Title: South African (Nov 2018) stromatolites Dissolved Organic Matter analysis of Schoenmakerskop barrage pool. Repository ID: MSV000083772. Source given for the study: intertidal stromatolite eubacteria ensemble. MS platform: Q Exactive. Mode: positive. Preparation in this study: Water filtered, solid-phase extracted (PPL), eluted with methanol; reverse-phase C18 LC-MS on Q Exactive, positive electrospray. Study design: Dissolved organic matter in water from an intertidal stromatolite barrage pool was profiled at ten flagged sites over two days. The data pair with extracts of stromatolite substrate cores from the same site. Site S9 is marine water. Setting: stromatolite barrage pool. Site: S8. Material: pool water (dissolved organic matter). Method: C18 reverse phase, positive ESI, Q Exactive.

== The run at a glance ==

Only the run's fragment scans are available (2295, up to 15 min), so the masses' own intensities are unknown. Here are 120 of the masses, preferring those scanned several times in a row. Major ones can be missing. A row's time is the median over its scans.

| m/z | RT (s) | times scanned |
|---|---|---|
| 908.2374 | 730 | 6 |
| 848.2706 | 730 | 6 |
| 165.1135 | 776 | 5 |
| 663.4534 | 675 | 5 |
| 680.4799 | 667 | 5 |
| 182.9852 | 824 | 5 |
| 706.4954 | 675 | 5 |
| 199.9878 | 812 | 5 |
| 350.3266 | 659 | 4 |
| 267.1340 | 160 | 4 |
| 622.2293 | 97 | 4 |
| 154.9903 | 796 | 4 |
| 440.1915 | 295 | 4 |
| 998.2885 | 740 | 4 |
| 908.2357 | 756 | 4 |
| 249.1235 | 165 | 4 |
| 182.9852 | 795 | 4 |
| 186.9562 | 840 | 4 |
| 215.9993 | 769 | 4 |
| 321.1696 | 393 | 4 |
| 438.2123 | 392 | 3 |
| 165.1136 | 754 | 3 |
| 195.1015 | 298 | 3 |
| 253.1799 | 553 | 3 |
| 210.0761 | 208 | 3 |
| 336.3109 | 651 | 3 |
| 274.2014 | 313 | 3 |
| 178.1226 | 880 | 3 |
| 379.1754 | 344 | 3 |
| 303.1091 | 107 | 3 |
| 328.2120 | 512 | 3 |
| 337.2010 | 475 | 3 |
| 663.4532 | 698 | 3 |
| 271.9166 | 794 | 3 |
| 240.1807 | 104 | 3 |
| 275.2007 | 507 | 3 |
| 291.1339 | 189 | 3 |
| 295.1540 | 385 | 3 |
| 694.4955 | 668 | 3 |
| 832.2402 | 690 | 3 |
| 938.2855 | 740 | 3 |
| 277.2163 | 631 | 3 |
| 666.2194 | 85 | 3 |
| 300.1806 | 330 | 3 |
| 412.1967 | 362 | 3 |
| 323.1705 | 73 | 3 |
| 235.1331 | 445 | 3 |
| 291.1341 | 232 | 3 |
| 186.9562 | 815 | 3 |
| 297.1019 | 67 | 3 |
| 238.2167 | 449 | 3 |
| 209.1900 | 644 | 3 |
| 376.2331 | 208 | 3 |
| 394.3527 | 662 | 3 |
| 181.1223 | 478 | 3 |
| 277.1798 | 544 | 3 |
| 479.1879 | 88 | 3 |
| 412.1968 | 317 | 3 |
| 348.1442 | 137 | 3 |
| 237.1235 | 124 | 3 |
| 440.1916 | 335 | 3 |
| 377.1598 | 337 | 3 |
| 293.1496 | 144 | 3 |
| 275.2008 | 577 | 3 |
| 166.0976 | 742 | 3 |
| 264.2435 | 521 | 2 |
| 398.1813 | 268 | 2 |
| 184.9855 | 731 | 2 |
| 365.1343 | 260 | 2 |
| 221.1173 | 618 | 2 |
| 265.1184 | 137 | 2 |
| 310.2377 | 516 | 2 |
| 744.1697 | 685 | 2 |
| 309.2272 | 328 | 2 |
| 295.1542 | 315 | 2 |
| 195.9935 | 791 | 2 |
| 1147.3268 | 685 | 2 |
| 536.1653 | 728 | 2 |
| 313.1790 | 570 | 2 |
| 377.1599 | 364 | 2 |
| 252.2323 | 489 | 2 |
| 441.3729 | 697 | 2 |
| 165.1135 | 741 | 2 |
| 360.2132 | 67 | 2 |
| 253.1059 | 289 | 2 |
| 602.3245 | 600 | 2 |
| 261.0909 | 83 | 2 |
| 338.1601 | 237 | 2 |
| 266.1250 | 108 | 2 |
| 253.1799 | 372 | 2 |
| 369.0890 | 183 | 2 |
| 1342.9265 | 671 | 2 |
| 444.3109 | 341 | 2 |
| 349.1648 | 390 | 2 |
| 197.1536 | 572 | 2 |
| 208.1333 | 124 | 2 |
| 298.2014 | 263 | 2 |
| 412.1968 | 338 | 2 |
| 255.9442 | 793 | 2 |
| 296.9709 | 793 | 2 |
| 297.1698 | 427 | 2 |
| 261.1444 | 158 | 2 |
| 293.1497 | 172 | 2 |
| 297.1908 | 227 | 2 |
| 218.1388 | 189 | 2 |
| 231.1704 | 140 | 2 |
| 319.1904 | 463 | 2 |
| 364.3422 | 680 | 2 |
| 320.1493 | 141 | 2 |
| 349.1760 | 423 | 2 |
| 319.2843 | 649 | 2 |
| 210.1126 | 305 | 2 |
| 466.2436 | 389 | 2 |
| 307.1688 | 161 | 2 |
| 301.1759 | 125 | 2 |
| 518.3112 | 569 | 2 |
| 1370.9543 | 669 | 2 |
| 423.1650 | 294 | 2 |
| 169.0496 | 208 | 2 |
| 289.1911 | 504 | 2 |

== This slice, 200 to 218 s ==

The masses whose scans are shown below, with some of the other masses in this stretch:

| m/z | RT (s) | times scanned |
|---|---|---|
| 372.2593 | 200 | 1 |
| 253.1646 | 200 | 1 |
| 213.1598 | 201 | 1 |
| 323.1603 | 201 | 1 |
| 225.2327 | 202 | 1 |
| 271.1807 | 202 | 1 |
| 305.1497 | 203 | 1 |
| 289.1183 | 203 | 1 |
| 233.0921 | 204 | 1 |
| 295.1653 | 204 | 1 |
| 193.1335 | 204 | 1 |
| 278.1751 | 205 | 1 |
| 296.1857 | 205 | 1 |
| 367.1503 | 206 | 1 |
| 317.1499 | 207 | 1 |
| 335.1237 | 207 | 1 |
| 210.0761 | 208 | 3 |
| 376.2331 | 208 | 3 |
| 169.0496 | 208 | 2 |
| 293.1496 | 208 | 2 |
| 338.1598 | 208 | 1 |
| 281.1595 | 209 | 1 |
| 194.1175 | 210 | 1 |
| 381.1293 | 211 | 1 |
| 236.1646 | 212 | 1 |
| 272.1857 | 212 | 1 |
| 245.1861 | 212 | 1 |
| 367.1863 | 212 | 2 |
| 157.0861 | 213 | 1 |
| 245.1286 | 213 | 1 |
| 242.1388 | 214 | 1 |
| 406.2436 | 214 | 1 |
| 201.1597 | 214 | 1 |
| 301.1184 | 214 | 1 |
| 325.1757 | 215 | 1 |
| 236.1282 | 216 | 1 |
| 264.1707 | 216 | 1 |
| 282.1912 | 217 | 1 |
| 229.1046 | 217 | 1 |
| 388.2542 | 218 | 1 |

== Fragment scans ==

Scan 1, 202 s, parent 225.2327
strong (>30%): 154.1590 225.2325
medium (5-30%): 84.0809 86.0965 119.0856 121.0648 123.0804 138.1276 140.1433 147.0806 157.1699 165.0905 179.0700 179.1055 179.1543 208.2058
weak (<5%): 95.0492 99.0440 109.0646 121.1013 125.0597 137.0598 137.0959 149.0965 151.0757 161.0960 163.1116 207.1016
C14H29N2+; most likely C14H28N2 as [M+H]+. No structure assigned. Estimated probability 0.80.
Fragment ions: 84.0809 C5H10N+ (loss of C9H19N); 86.0965 C5H12N+ (loss of C9H17N); 119.0856 C9H11+; 138.1276 C9H16N+ (loss of C5H13N); 140.1433 C9H18N+ (loss of C5H11N); 154.1590 C10H20N+ (loss of C4H9N); 157.1699 C9H21N2+ (loss of C5H8); 208.2058 C14H26N+ (loss of NH3); 225.2325 C14H29N2+ (precursor)

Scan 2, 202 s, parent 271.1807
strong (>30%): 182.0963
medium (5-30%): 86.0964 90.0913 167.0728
Likely Doxylamine, CN(C)CCOC(C)(c1ccccc1)c1ccccn1 (C17H22N2O, [M+H]+). Estimated probability 0.87. Likely class: Benzene and substituted derivatives.
Fragment ions: 86.0964 C5H12N+ (loss of C12H11NO); 90.0913 C4H12NO+ (*OCCN(C)C); 167.0728 C12H9N+•; 182.0963 C13H12N+ (*C(C)(c1ccccc1)c1ccccn1)
Structure candidates for C17H22N2O [M+H]+, most likely first: Doxylamine, CN(C)CCOC(C)(c1ccccc1)c1ccccn1 87%; none of these 13%

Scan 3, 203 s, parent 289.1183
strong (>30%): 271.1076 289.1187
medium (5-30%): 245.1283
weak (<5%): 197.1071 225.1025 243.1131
Ion formula C15H17N2O4+; adduct and structure open. Estimated probability 1.00.
Fragment ions: 197.1071 C13H13N2+ (loss of C2H4O4); 225.1025 C14H13N2O+ (loss of CH2O2 + H2O); 243.1131 C14H15N2O2+ (loss of CH2O2); 245.1283 C14H17N2O2+ (loss of CO2); 271.1076 C15H15N2O3+ (loss of H2O); 289.1187 C15H17N2O4+ (precursor)

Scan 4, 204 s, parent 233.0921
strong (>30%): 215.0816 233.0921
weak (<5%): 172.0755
C12H13N2O3+; most likely C12H12N2O3 as [M+H]+. No structure assigned. Estimated probability 0.84.
Fragment ions: 172.0755 C11H10NO+ (loss of CH3NO2); 215.0816 C12H11N2O2+ (loss of H2O); 233.0921 C12H13N2O3+ (precursor)
Structure candidates for C12H12N2O3 [M+H]+, most likely first: nalidixic acid, CCn1cc(C(=O)O)c(=O)c2ccc(C)nc21 25%; COc1ccc2nc3n(c(=O)c2c1)CCC3O 7%; none of these 68%

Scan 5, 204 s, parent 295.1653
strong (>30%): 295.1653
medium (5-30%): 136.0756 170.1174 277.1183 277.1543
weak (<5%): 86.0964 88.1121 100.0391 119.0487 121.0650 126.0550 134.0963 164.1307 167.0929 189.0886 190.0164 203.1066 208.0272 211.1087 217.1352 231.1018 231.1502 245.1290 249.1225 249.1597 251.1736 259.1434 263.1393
C15H23N2O4+; most likely C15H22N2O4 as [M+H]+. No structure assigned. Estimated probability 0.84.
Fragment ions: 86.0964 C5H12N+; 88.1121 C5H14N+; 100.0391 C4H6NO2+ (loss of C11H17NO2); 119.0487 C8H7O+ (loss of C7H16N2O3); 121.0650 C8H9O+ (loss of C7H14N2O3); 126.0550 C6H8NO2+ (loss of C9H15NO2); 134.0963 C9H12N+ (loss of C6H11NO4); 136.0756 C8H10NO+ (loss of C7H13NO3); 170.1174 C9H16NO2+ (loss of C6H7NO2); 203.1066 C13H15O2+ (loss of C2H8N2O2); 231.1018 C14H15O3+; 245.1290 C14H17N2O2+; 249.1225 C13H17N2O3+ (loss of C2H6O); 249.1597 C14H21N2O2+ (loss of CH2O2); 259.1434 C15H19N2O2+ (loss of 2 H2O); 263.1393 C14H19N2O3+ (loss of CH4O); 277.1543 C15H21N2O3+ (loss of H2O); 295.1653 C15H23N2O4+ (precursor)

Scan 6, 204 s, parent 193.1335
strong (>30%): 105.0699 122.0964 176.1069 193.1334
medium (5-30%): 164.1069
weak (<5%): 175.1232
Likely 3-amino-N-(2-phenylethyl)propanamide, NCCC(=O)NCCc1ccccc1 (C11H16N2O, [M+H]+). Estimated probability 0.76.
Fragment ions: 105.0699 C8H9+ (*CCc1ccccc1); 122.0964 C8H12N+ (*NCCc1ccccc1); 164.1069 C10H14NO+ (loss of CH3N); 175.1232 C11H15N2+ (loss of H2O); 176.1069 C11H14NO+ (loss of NH3); 193.1334 C11H17N2O+ (precursor)
Structure candidates for C11H16N2O [M+H]+, most likely first: 3-amino-N-(2-phenylethyl)propanamide, NCCC(=O)NCCc1ccccc1 76%; none of these 24%

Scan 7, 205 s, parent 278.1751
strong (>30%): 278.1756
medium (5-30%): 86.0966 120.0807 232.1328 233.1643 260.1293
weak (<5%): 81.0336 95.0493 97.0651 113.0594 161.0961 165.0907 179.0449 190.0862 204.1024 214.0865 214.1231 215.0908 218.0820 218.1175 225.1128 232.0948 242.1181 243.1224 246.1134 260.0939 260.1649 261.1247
Ion formula C16H24NO3+; adduct and structure open. Estimated probability 1.00.
Fragment ions: 81.0336 C5H5O+ (loss of C11H19NO2); 86.0966 C5H12N+ (loss of C11H12O3); 95.0493 C6H7O+ (loss of C10H17NO2); 97.0651 C6H9O+ (loss of C10H15NO2); 113.0594 C6H9O2+ (loss of C10H15NO); 120.0807 C8H10N+ (loss of C8H14O3); 161.0961 C11H13O+ (loss of C5H11NO2); 165.0907 C10H13O2+ (loss of C6H11NO); 190.0862 C11H12NO2+ (loss of C5H12O); 204.1024 C12H14NO2+ (loss of C4H10O); 214.1231 C14H16NO+; 218.1175 C13H16NO2+ (loss of C3H8O); 232.1328 C14H18NO2+ (loss of C2H6O); 260.1649 C16H22NO2+ (loss of H2O); 278.1756 C16H24NO3+ (precursor)

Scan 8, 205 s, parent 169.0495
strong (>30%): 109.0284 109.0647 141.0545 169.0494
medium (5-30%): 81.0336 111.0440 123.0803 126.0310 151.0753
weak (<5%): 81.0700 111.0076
Ion formula C8H9O4+; adduct and structure open. Estimated probability 1.00.
Fragment ions: 81.0336 C5H5O+ (loss of C3H4O3); 81.0700 C6H9+ (loss of C2O4); 109.0284 C6H5O2+ (loss of C2H4O2); 111.0076 C5H3O3+ (loss of C3H6O); 111.0440 C6H7O2+ (loss of C2H2O2); 126.0310 C6H6O3+•; 141.0545 C7H9O3+ (loss of CO); 169.0494 C8H9O4+ (precursor)

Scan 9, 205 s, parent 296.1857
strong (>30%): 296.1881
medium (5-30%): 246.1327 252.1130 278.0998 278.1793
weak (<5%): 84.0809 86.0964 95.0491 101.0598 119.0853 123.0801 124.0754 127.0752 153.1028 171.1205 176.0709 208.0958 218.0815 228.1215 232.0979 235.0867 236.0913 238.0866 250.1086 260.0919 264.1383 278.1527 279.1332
Fragments with one fitting formula: 127.0752 C7H11O2+, 124.0754 C7H10NO+, 119.0853 C9H11+, 101.0598 C5H9O2+, 95.0491 C6H7O+, 86.0964 C5H12N+, 84.0809 C5H10N+. Commonly read as 84.0809 (lysine or pipecolate immonium), though other structures fit.

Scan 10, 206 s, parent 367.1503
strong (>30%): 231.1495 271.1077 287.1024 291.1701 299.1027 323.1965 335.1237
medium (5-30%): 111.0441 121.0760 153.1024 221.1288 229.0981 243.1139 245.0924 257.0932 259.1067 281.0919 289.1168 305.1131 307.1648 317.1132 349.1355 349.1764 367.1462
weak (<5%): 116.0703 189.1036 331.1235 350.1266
C17H23N2O7+; most likely C17H22N2O7 as [M+H]+. No structure assigned. Estimated probability 0.92.
Fragment ions: 111.0441 C6H7O2+; 116.0703 C5H10NO2+; 121.0760 C7H9N2+; 153.1024 C8H13N2O+; 221.1288 C12H17N2O2+ (loss of C5H6O5); 231.1495 C14H19N2O+ (loss of C3H4O6); 245.0924 C13H13N2O3+ (loss of C4H10O4); 259.1067 C14H15N2O3+ (loss of C3H8O4); 271.1077 C15H15N2O3+; 281.0919 C16H13N2O3+; 287.1024 C15H15N2O4+; 299.1027 C16H15N2O4+; 305.1131 C15H17N2O5+ (loss of C2H6O2); 317.1132 C16H17N2O5+; 335.1237 C16H19N2O6+ (loss of CH4O); 367.1462 C17H23N2O7+ (precursor)

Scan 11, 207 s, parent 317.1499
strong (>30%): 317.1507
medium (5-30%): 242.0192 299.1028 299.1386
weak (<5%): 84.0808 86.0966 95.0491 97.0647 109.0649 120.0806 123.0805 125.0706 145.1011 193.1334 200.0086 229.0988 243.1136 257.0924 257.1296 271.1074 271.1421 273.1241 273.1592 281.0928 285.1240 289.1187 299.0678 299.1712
Ion formula probably C17H21N2O4+. This ion alone may not settle the call.

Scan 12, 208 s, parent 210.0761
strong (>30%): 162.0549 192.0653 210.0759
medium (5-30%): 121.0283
C10H12NO4+; most likely C10H11NO4 as [M+H]+. No structure assigned. Estimated probability 0.77.
Fragment ions: 121.0283 C7H5O2+ (loss of C3H7NO2); 162.0549 C9H8NO2+ (loss of CH4O2); 192.0653 C10H10NO3+ (loss of H2O); 210.0759 C10H12NO4+ (precursor)

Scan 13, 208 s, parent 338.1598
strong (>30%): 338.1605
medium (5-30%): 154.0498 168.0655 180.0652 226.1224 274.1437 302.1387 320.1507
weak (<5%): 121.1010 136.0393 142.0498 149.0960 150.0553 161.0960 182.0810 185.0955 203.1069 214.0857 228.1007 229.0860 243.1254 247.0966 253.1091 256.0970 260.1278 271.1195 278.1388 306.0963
C17H24NO6+; most likely C17H23NO6 as [M+H]+. No structure assigned. Estimated probability 0.88.
Fragment ions: 136.0393 C7H6NO2+; 142.0498 C6H8NO3+ (loss of C11H16O3); 149.0960 C10H13O+ (loss of C7H11NO5); 150.0553 C8H8NO2+ (loss of C9H16O4); 154.0498 C7H8NO3+ (loss of C10H16O3); 161.0960 C11H13O+ (loss of C6H11NO5); 168.0655 C8H10NO3+ (loss of C9H14O3); 180.0652 C9H10NO3+ (loss of C8H14O3); 182.0810 C9H12NO3+ (loss of C8H12O3); 185.0955 C13H13O+ (loss of C4H11NO5); 203.1069 C13H15O2+ (loss of C4H9NO4); 226.1224 C15H16NO+; 229.0860 C14H13O3+; 243.1254 C15H17NO2+•; 247.0966 C14H15O4+ (loss of C3H9NO2); 253.1091 C16H15NO2+•; 256.0970 C15H14NO3+; 260.1278 C15H18NO3+ (loss of C2H6O3); 274.1437 C16H20NO3+ (loss of CH2O2 + H2O); 278.1388 C15H20NO4+ (loss of C2H4O2); 302.1387 C17H20NO4+ (loss of 2 H2O); 338.1605 C17H24NO6+ (precursor)

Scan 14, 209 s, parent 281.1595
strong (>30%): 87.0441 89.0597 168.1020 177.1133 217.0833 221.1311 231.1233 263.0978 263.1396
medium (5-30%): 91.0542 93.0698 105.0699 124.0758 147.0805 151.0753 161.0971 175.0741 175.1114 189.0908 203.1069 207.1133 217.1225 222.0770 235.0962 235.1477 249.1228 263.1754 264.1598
Fragments with one fitting formula: 168.1020 C9H14NO2+, 124.0758 C7H10NO+, 89.0597 C4H9O2+, 87.0441 C4H7O2+. Commonly read as 89.0597 (polyethylene glycol unit), though other structures fit.

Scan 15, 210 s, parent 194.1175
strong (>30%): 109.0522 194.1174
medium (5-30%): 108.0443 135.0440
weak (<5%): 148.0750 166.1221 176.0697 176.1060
C11H16NO2+; most likely C11H15NO2 as [M+H]+. No structure assigned. Estimated probability 0.86.
Fragment ions: 108.0443 C6H6NO+ (loss of C5H10O); 109.0522 C6H7NO+•; 135.0440 C8H7O2+ (loss of C3H9N); 148.0750 C9H10NO+ (loss of C2H6O); 166.1221 C10H16NO+ (loss of CO); 176.1060 C11H14NO+ (loss of H2O); 194.1174 C11H16NO2+ (precursor)

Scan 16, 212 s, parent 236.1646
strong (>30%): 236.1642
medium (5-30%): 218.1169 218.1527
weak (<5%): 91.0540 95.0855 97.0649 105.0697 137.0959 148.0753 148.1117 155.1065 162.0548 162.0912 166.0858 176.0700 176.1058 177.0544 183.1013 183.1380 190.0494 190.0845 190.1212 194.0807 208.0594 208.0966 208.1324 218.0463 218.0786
Ion formula probably C14H22NO2+.

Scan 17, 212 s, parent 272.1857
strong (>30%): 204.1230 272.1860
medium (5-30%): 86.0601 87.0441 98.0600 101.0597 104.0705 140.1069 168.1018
Ion formula probably C14H26NO4+. Estimated probability 0.80.
Fragment ions: 86.0601 C4H8NO+ (loss of C10H18O3); 87.0441 C4H7O2+ (loss of C10H19NO2); 98.0600 C5H8NO+ (loss of C9H18O3); 101.0597 C5H9O2+ (loss of C9H17NO2); 104.0705 C4H10NO2+ (loss of C10H16O2); 140.1069 C8H14NO+ (loss of C6H12O3); 168.1018 C9H14NO2+ (loss of C5H12O2); 204.1230 C9H18NO4+ (loss of C5H8); 272.1860 C14H26NO4+ (precursor)

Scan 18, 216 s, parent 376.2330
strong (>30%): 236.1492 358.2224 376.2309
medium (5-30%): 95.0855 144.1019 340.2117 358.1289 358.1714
A weak lead: LDGTS 8:1;O, C18H33NO7, [M+H]+. Estimated probability 0.64.
Fragment ions: 95.0855 C7H11+; 144.1019 C7H14NO2+; 236.1492 C10H22NO5+ (loss of C8H12O2); 340.2117 C18H30NO5+ (loss of 2 H2O); 358.2224 C18H32NO6+ (loss of H2O); 376.2309 C18H34NO7+ (precursor)

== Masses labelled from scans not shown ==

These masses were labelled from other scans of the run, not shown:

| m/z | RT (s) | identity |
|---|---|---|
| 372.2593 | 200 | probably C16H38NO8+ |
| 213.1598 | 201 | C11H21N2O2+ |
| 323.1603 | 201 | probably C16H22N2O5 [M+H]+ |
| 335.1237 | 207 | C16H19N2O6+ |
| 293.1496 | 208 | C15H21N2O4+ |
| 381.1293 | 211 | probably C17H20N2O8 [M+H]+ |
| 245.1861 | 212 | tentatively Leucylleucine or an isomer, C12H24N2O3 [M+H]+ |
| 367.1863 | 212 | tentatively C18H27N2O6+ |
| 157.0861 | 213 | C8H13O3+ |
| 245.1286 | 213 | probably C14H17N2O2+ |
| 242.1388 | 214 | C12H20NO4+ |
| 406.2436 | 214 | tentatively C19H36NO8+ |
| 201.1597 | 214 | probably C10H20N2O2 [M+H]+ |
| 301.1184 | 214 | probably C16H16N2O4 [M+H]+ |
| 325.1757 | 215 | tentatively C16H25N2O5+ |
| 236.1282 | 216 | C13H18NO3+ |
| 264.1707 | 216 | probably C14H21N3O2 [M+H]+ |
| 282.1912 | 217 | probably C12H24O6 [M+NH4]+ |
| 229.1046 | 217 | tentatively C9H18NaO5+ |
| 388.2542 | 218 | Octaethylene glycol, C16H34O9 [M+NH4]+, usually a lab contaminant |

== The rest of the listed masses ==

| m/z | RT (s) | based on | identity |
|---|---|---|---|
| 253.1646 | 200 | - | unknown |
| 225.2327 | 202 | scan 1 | probably C14H28N2 [M+H]+ |
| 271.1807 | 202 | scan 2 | likely Doxylamine, C17H22N2O [M+H]+ |
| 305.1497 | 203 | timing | probably [M+H-H2O]+ of the molecule that gives 323.1603 (C16H22N2O5) |
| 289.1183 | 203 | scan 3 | C15H17N2O4+ |
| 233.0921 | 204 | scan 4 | probably C12H12N2O3 [M+H]+ |
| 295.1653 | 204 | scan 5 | probably C15H22N2O4 [M+H]+ |
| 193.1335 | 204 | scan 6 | likely 3-amino-N-(2-phenylethyl)propanamide, C11H16N2O [M+H]+ |
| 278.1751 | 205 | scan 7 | C16H24NO3+ |
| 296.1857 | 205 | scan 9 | unknown |
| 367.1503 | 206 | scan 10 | probably C17H22N2O7 [M+H]+ |
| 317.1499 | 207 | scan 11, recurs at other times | tentatively C17H21N2O4+ (perhaps background, or a peak's tail) |
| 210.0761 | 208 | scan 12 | probably C10H11NO4 [M+H]+ |
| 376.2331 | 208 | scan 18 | tentatively LDGTS 8:1;O, C18H33NO7 [M+H]+ |
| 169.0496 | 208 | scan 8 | C8H9O4+ |
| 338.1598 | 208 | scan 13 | probably C17H23NO6 [M+H]+ |
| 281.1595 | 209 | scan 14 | unknown |
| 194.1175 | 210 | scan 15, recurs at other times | probably C11H15NO2 [M+H]+ (perhaps background, or a peak's tail) |
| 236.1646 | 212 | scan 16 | tentatively C14H22NO2+ |
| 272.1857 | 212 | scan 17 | tentatively C14H26NO4+ |

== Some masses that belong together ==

- At 201 s, 2 masses probably come from one molecule, C16H22N2O5: 323.1603 [M+H]+ and 305.1497 [M+H-H2O]+.